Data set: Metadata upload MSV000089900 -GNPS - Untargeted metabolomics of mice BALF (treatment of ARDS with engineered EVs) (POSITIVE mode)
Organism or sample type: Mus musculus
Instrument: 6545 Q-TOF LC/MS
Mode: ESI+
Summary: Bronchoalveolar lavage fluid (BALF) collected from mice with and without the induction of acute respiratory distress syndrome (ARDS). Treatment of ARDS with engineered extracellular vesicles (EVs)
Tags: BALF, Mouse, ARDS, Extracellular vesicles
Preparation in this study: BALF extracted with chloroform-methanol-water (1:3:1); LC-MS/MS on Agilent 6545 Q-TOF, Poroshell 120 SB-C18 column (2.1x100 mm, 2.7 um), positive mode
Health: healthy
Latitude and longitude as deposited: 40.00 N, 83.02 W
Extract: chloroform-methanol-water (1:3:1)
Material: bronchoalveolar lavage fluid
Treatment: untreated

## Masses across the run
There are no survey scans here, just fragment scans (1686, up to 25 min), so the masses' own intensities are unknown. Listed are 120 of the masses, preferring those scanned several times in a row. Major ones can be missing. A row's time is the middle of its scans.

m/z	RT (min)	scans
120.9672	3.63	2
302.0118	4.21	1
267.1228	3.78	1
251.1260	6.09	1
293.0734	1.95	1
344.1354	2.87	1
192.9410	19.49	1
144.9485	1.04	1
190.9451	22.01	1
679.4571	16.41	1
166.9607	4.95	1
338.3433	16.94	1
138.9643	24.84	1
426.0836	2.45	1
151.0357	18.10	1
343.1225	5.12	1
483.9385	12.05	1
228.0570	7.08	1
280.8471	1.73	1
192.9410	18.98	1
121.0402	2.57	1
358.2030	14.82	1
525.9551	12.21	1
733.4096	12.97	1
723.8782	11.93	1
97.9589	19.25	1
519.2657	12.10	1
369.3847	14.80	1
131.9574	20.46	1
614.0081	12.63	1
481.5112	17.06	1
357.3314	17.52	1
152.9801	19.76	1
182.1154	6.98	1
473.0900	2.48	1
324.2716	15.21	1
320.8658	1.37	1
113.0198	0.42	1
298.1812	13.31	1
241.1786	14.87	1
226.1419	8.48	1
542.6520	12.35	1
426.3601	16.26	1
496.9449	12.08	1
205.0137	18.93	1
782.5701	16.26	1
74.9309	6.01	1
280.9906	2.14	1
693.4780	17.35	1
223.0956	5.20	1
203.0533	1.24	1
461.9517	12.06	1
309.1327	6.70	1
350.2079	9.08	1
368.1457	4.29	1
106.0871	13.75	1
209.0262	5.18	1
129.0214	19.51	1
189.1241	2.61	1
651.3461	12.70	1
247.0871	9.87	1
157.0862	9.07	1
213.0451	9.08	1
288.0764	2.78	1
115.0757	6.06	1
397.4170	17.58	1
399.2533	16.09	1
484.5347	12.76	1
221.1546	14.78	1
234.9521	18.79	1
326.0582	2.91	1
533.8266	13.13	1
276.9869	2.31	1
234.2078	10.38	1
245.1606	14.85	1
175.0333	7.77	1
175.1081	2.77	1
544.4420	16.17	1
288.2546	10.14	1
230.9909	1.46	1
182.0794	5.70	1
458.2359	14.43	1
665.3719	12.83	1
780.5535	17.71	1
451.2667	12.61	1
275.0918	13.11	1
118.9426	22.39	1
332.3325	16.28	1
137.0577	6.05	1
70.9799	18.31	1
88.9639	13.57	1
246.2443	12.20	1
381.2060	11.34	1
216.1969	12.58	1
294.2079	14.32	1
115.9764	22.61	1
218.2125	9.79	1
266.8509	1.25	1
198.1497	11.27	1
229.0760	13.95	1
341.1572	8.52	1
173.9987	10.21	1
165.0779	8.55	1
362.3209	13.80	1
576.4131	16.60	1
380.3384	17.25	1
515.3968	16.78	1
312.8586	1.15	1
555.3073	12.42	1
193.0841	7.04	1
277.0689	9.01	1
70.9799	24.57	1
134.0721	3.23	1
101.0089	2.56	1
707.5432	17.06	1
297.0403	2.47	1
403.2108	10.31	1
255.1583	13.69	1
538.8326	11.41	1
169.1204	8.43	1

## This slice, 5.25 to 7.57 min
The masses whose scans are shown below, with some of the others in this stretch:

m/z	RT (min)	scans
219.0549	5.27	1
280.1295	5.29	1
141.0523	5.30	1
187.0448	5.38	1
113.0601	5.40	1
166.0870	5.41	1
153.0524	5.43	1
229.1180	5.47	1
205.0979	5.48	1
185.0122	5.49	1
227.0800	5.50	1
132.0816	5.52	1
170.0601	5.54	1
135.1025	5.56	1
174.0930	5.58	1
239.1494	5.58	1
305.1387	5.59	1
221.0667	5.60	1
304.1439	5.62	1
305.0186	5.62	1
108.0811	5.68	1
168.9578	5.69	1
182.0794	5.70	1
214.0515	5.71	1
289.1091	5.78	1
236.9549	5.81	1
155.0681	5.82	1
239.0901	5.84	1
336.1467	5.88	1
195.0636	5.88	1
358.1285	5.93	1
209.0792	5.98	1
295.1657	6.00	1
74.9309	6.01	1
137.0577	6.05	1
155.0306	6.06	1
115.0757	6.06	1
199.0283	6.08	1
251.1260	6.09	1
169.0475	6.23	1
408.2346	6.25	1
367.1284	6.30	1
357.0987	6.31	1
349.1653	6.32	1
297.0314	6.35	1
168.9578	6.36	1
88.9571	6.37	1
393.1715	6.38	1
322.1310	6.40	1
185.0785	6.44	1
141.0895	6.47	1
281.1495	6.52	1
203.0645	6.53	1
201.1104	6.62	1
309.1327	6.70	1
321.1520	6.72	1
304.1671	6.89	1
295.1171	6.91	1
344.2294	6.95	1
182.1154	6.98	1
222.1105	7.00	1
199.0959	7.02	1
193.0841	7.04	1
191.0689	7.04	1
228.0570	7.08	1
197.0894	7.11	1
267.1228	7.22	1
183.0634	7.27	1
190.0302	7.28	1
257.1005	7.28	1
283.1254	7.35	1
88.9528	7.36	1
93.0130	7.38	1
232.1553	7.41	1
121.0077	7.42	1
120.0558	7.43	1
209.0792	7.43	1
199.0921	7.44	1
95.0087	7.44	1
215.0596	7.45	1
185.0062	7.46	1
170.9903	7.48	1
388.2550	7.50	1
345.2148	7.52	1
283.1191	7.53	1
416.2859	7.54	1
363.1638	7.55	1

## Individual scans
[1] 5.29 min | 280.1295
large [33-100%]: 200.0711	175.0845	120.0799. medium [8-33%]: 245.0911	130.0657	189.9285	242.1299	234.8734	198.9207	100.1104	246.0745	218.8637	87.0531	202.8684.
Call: [M+H]+ of C13H17N3O4; a weak lead is asparaginyl-phenylalanine, NC(=O)CC(N)C(=O)NC(Cc1ccccc1)C(=O)O or something close to it.

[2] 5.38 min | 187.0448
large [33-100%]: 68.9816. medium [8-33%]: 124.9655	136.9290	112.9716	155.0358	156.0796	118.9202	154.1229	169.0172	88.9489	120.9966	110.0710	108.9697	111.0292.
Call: Unassigned.

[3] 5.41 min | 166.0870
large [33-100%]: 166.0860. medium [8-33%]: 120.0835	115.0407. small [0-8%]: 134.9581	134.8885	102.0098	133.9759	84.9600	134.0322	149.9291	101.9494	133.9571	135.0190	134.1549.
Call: Ion formula C9H12NO2+; adduct and structure open.

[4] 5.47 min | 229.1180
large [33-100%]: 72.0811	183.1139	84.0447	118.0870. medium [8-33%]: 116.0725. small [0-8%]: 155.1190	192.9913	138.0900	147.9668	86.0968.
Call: Ion formula C10H17N2O4+; adduct and structure open. Estimated probability 1.00. Class: Carboxylic acids and derivatives.
Ranked candidates for C10H16N2O4 [M+H]+:
- Pyroglutamylvaline, CC(C)C(NC(=O)C1CCC(=O)N1)C(=O)O 0.29
- 3-(3,6-dioxo-5-propan-2-ylpiperazin-2-yl)propanoic acid, CC(C)C1NC(=O)C(CCC(=O)O)NC1=O 0.07
- not listed 0.64
Annotated peaks:
- 183.1139 C9H15N2O2+ (CH2O2 lost)
- 155.1190 C8H15N2O+ (C2H2O3 lost)
- 118.0870 C5H12NO2+
- 84.0447 C4H6NO+
- 72.0811 C4H10N+

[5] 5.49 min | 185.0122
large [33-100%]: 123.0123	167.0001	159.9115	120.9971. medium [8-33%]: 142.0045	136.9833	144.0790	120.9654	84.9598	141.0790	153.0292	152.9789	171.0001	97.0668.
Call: Not annotated.

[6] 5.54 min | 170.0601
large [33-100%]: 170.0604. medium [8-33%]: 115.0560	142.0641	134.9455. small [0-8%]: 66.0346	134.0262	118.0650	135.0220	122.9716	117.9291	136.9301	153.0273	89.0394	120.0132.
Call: Tentative composition C11H8NO+. This scan alone may not settle the call.

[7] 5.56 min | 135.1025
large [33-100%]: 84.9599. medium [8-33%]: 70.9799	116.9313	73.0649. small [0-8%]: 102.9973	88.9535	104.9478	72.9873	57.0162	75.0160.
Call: Tentative composition C6H15O3+. Some main peaks are unassigned, so the spectrum may be mixed.

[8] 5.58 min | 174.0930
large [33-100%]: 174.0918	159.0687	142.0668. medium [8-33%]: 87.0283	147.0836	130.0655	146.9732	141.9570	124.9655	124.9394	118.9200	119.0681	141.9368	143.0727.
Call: Mass differences fit CH4O to 142.0668.

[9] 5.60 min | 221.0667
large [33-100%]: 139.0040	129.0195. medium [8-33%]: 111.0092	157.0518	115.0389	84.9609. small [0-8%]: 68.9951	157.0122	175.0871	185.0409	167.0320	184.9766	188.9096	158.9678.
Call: Ion formula C8H13O7+; adduct and structure open. This scan alone may not settle the call.

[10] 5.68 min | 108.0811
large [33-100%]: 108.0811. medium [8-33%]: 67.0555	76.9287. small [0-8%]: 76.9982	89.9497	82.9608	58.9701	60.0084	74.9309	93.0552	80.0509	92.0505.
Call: Tentative composition C7H10N+.

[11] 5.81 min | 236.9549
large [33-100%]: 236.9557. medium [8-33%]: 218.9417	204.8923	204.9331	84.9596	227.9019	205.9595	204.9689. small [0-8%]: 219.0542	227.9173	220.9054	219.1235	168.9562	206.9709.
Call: Reads as inorganic or metal-containing ion. Estimated probability 0.65.

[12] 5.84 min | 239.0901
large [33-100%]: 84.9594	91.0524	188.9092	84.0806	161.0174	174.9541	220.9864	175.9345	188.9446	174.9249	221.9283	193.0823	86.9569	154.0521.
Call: Not annotated.

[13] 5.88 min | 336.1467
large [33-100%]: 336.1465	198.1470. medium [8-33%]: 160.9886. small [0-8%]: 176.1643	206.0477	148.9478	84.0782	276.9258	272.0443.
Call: [M+Na]+ of C12H27NO6S, probably CCCCOCC(O)C[N+](C)(C)CC(O)CS(=O)(=O)[O-]. Estimated probability 0.73.
Ranked candidates for C12H27NO6S [M+Na]+:
- CCCCOCC(O)C[N+](C)(C)CC(O)CS(=O)(=O)[O-] 0.73
- not listed 0.27
Annotated peaks:
- 336.1465 precursor
- 198.1470 C9H21NNaO2+ (piece *[N+](C)(C)CC(O)COCCCC)
- 176.1643 C9H22NO2+
- 160.9886 C3H6NaO4S+

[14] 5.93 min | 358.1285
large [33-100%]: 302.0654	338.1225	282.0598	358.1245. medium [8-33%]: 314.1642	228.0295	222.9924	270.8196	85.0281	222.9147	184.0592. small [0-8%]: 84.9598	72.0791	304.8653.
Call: Comes out with scan 13, and the two masses fit one molecule, C12H27NO6S, as [M+Na]+ there and [M+2Na-H]+ here. Without that clue: Mass differences fit HF to 338.1225, C4H8 to 302.0654.

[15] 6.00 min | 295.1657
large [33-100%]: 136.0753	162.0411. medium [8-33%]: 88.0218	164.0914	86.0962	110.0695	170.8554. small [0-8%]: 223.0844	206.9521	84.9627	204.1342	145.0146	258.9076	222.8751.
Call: [M+H]+ of C15H22N2O4; a weak lead is H-Tyr-Leu-OH, CC(C)CC(NC(=O)C(N)Cc1ccc(O)cc1)C(=O)O or something close to it. Estimated probability 0.58. Class: Carboxylic acids and derivatives.
Ranked candidates for C15H22N2O4 [M+H]+:
- H-Tyr-Leu-OH, CC(C)CC(NC(=O)C(N)Cc1ccc(O)cc1)C(=O)O 0.10
- not listed 0.90
Annotated peaks:
- 164.0914 C6H14NO4+
- 136.0753 C8H10NO+
- 86.0962 C5H12N+

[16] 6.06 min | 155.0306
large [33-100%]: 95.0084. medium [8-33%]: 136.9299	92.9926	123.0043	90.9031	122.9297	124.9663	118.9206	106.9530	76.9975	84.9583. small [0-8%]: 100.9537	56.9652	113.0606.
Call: Mass differences fit CH4O to 123.0043, C2H4O2 to 95.0084.

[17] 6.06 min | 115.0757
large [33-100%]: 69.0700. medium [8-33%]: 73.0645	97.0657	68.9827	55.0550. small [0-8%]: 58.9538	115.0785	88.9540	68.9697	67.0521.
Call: C6H11O2+; most likely C6H10O2 as [M+H]+. No structure assigned. Estimated probability 0.94. Class: Lactones.
Ranked candidates for C6H10O2 [M+H]+:
- Caprolactone, O=C1CCCCCO1 0.38
- 5-Hexanolide, CC1CCCC(=O)O1 0.07
- Gamma-Caprolactone, CCC1CCC(=O)O1 0.05
- not listed 0.50
Annotated peaks:
- 97.0657 C6H9O+ (H2O lost)
- 73.0645 C4H9O+ (C2H2O lost)
- 69.0700 C5H9+ (CH2O2 lost)
- 55.0550 C4H7+ (C2H4O2 lost)

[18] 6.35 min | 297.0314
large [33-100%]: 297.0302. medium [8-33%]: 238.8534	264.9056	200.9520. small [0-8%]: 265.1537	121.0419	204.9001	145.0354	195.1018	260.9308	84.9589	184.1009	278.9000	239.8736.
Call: Tentative composition C13H10N2NaO3S+. Another ion of the same compound would help confirm this.

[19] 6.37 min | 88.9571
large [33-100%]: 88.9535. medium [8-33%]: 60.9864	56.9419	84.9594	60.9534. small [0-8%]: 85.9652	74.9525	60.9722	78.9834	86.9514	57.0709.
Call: Reads as inorganic or metal-containing ion. Estimated probability 0.80.

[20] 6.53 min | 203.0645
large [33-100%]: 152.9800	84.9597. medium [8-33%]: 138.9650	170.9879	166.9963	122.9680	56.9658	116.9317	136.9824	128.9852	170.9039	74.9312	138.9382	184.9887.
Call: Reads as calcium adduct ion (CaC5H15N4S+). Estimated probability 0.53.

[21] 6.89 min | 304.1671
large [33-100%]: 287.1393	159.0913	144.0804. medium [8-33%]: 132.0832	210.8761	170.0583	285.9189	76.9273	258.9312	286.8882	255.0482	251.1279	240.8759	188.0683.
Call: C16H22N3O3+; most likely C16H21N3O3 as [M+H]+. No structure assigned. Estimated probability 0.93. Class: Carboxylic acids and derivatives.
Ranked candidates for C16H21N3O3 [M+H]+:
- tryptophylvaline, CC(C)C(NC(=O)C(N)Cc1c[nH]c2ccccc12)C(=O)O 0.15
- Val-trp, CC(C)C(N)C(=O)NC(Cc1c[nH]c2ccccc12)C(=O)O 0.06
- not listed 0.79
Annotated peaks:
- 287.1393 C16H19N2O3+ (NH3 lost)
- 251.1279 C12H17N3O3+•
- 159.0913 C10H11N2+
- 144.0804 C10H10N+

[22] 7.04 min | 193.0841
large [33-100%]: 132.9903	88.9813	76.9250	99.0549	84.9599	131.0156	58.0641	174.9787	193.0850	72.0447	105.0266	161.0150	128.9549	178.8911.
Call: Unassigned.

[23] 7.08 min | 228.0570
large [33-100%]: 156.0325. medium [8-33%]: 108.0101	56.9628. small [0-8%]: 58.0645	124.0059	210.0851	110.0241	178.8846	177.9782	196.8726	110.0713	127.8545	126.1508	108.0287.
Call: No annotation.

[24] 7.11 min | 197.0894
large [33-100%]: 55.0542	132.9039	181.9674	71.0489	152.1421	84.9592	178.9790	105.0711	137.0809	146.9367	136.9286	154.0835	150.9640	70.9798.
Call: Mass differences fit HNCO to 154.0835.

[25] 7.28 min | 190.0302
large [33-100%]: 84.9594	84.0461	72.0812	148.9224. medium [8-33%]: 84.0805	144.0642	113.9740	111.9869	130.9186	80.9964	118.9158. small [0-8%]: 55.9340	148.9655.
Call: Unassigned.

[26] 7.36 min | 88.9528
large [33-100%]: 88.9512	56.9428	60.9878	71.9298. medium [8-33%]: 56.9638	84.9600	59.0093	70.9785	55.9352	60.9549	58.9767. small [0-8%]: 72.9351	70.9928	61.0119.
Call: Reads as inorganic or metal-containing ion. Estimated probability 0.80.

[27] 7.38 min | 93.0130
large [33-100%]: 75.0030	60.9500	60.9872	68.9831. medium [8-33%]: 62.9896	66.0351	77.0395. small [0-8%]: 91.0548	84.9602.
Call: Reads as inorganic or metal-containing ion. This scan alone may not settle the call. Estimated probability 0.74.

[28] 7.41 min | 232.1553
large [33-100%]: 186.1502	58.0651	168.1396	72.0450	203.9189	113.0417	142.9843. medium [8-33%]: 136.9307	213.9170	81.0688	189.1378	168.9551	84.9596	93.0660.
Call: Ion formula C11H22NO4+; adduct and structure open.

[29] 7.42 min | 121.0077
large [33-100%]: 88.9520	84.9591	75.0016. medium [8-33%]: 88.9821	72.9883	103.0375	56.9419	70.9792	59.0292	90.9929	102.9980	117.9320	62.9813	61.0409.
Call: Reads as inorganic or metal-containing ion. This scan alone may not settle the call. Estimated probability 0.78.

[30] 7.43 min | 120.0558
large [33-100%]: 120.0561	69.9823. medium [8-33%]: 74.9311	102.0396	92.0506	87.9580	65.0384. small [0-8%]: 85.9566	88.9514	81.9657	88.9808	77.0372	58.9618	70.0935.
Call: Tentative composition C6H6N3+.

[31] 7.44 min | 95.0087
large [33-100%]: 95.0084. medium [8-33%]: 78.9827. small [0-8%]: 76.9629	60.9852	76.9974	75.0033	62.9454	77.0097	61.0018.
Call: Reads as inorganic or metal-containing ion. Estimated probability 0.65.

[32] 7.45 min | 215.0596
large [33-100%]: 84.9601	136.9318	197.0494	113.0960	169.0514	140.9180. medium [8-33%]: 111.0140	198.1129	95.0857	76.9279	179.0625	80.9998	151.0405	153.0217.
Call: Mass differences fit H2O to 197.0494.

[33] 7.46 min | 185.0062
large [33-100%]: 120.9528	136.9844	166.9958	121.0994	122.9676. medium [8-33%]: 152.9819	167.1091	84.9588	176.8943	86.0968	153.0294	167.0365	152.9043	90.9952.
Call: Reads as inorganic or metal-containing ion. This scan alone may not settle the call. Estimated probability 0.78.

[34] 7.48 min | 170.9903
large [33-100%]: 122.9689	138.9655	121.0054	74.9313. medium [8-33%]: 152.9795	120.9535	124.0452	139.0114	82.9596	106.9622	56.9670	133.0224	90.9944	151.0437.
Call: Reads as inorganic or metal-containing ion. Estimated probability 0.80.

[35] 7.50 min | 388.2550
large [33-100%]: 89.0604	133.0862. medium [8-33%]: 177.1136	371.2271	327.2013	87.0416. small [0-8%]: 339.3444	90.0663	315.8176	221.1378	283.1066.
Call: [M+NH4]+ of C16H34O9, probably Octaethylene glycol, OCCOCCOCCOCCOCCOCCOCCOCCO. Estimated probability 0.90. Class: Organooxygen compounds.
Ranked candidates for C16H34O9 [M+NH4]+:
- Octaethylene glycol, OCCOCCOCCOCCOCCOCCOCCOCCO 0.90
- not listed 0.10
Annotated peaks:
- 371.2271 C16H35O9+ (NH3 lost)
- 327.2013 C14H31O8+ (piece *OCCOCCOCCOCCOCCOCCOCCO)
- 133.0862 C6H13O3+ (piece *CCOCCOCCO)
- 89.0604 C4H9O2+ (piece *CCOCCO)

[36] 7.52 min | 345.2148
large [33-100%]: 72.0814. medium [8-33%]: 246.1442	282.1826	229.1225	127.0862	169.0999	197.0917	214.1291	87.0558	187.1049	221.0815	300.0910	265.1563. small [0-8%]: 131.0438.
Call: Ranked ion formulas (unconfirmed): C15H29N4O5+ 0.69. Top candidate: [M+H]+ of C15H28N4O5. If C15H29N4O5+: assigned product ions: 282.1826 C14H24N3O3+, 265.1563 C14H21N2O3+, 246.1442 C10H20N3O4+, 197.0917 C9H13N2O3+, 127.0862 C6H11N2O+, 87.0558 C3H7N2O+, 72.0814 C4H10N+.

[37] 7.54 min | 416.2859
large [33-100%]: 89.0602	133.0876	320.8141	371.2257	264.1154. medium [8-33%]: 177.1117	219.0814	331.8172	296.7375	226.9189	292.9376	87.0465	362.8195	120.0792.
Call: No annotation.

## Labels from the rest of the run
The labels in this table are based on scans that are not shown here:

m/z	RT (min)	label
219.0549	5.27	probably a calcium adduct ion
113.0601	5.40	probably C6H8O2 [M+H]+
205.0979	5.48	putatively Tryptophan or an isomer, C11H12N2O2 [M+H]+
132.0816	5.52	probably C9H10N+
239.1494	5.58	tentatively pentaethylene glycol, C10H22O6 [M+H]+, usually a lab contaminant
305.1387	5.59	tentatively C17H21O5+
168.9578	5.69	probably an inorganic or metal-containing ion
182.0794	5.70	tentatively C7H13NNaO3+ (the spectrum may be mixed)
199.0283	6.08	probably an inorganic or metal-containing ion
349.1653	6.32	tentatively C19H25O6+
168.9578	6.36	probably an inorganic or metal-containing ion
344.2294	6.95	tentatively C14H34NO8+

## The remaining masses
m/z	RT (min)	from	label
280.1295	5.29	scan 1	tentatively asparaginyl-phenylalanine or an isomer, C13H17N3O4 [M+H]+
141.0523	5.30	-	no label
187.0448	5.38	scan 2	no label
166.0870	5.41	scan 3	probably C9H12NO2+
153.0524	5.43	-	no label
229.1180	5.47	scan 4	C10H17N2O4+
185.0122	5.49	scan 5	no label
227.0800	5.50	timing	probably [M+Na]+ of the molecule that gives 205.0979 (putatively Tryptophan or an isomer)
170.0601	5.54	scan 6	tentatively C11H8NO+
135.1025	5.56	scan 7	tentatively C6H15O3+ (the spectrum may be mixed)
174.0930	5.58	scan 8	no label
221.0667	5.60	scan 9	probably C8H13O7+
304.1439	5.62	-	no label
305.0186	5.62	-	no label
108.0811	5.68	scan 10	tentatively C7H10N+
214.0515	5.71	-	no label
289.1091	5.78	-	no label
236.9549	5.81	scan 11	probably an inorganic or metal-containing ion
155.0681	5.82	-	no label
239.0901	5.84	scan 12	no label
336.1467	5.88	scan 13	likely CCCCOCC(O)C[N+](C)(C)CC(O)CS(=O)(=O)[O-], C12H27NO6S [M+Na]+
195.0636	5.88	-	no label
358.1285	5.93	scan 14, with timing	probably [M+2Na-H]+ of the molecule that gives 336.1467 (likely CCCCOCC(O)C[N+](C)(C)CC(O)CS(=O)(=O)[O-])
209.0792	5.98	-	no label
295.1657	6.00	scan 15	tentatively H-Tyr-Leu-OH or an isomer, C15H22N2O4 [M+H]+
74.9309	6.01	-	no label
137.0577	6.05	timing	probably [M+Na]+ of the molecule that gives 115.0757 (C6H10O2)
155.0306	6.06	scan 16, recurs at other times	no label (perhaps background, or a peak's tail)
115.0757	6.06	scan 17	probably C6H10O2 [M+H]+
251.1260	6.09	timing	probably [2M+Na]+ of the molecule that gives 115.0757 (C6H10O2)
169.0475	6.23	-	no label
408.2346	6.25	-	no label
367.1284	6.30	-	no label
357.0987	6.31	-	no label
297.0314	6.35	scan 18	tentatively C13H10N2NaO3S+
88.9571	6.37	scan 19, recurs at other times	probably an inorganic or metal-containing ion (perhaps background, or a peak's tail)
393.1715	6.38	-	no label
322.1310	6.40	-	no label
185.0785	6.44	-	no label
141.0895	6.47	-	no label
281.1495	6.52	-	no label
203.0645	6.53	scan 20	probably a calcium adduct ion
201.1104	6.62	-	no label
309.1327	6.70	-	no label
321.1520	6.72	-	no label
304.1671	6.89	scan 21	probably C16H21N3O3 [M+H]+
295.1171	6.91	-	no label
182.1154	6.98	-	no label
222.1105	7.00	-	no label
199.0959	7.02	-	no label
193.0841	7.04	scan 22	no label
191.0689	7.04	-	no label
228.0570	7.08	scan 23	no label
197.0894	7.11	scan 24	no label
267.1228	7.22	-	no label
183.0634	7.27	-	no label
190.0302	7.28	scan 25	no label
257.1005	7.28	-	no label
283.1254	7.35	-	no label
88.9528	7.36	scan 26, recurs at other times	probably an inorganic or metal-containing ion (perhaps background, or a peak's tail)
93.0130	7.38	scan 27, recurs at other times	probably an inorganic or metal-containing ion (perhaps background, or a peak's tail)
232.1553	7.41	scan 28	probably C11H22NO4+
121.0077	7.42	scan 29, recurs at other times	probably an inorganic or metal-containing ion (perhaps background, or a peak's tail)
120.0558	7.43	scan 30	tentatively C6H6N3+
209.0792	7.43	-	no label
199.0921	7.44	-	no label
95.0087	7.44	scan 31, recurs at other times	probably an inorganic or metal-containing ion (perhaps background, or a peak's tail)
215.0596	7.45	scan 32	no label
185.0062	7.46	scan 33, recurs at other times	probably an inorganic or metal-containing ion (perhaps background, or a peak's tail)
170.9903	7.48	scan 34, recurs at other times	probably an inorganic or metal-containing ion (perhaps background, or a peak's tail)
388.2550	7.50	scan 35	likely Octaethylene glycol, C16H34O9 [M+NH4]+, usually a lab contaminant
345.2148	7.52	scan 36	no label
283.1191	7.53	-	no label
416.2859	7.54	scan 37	no label
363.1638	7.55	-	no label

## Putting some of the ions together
- At 5.48 min, 2 masses probably come from one molecule, putatively Tryptophan or an isomer (C11H12N2O2): 205.0979 [M+H]+ and 227.0800 [M+Na]+.
- At 5.88 min, 2 masses probably come from one molecule, likely CCCCOCC(O)C[N+](C)(C)CC(O)CS(=O)(=O)[O-] (C12H27NO6S): 336.1467 [M+Na]+ and 358.1285 [M+2Na-H]+.
- At 6.06 min, 3 masses probably come from one molecule, C6H10O2: 115.0757 [M+H]+, 137.0577 [M+Na]+ and 251.1260 [2M+Na]+.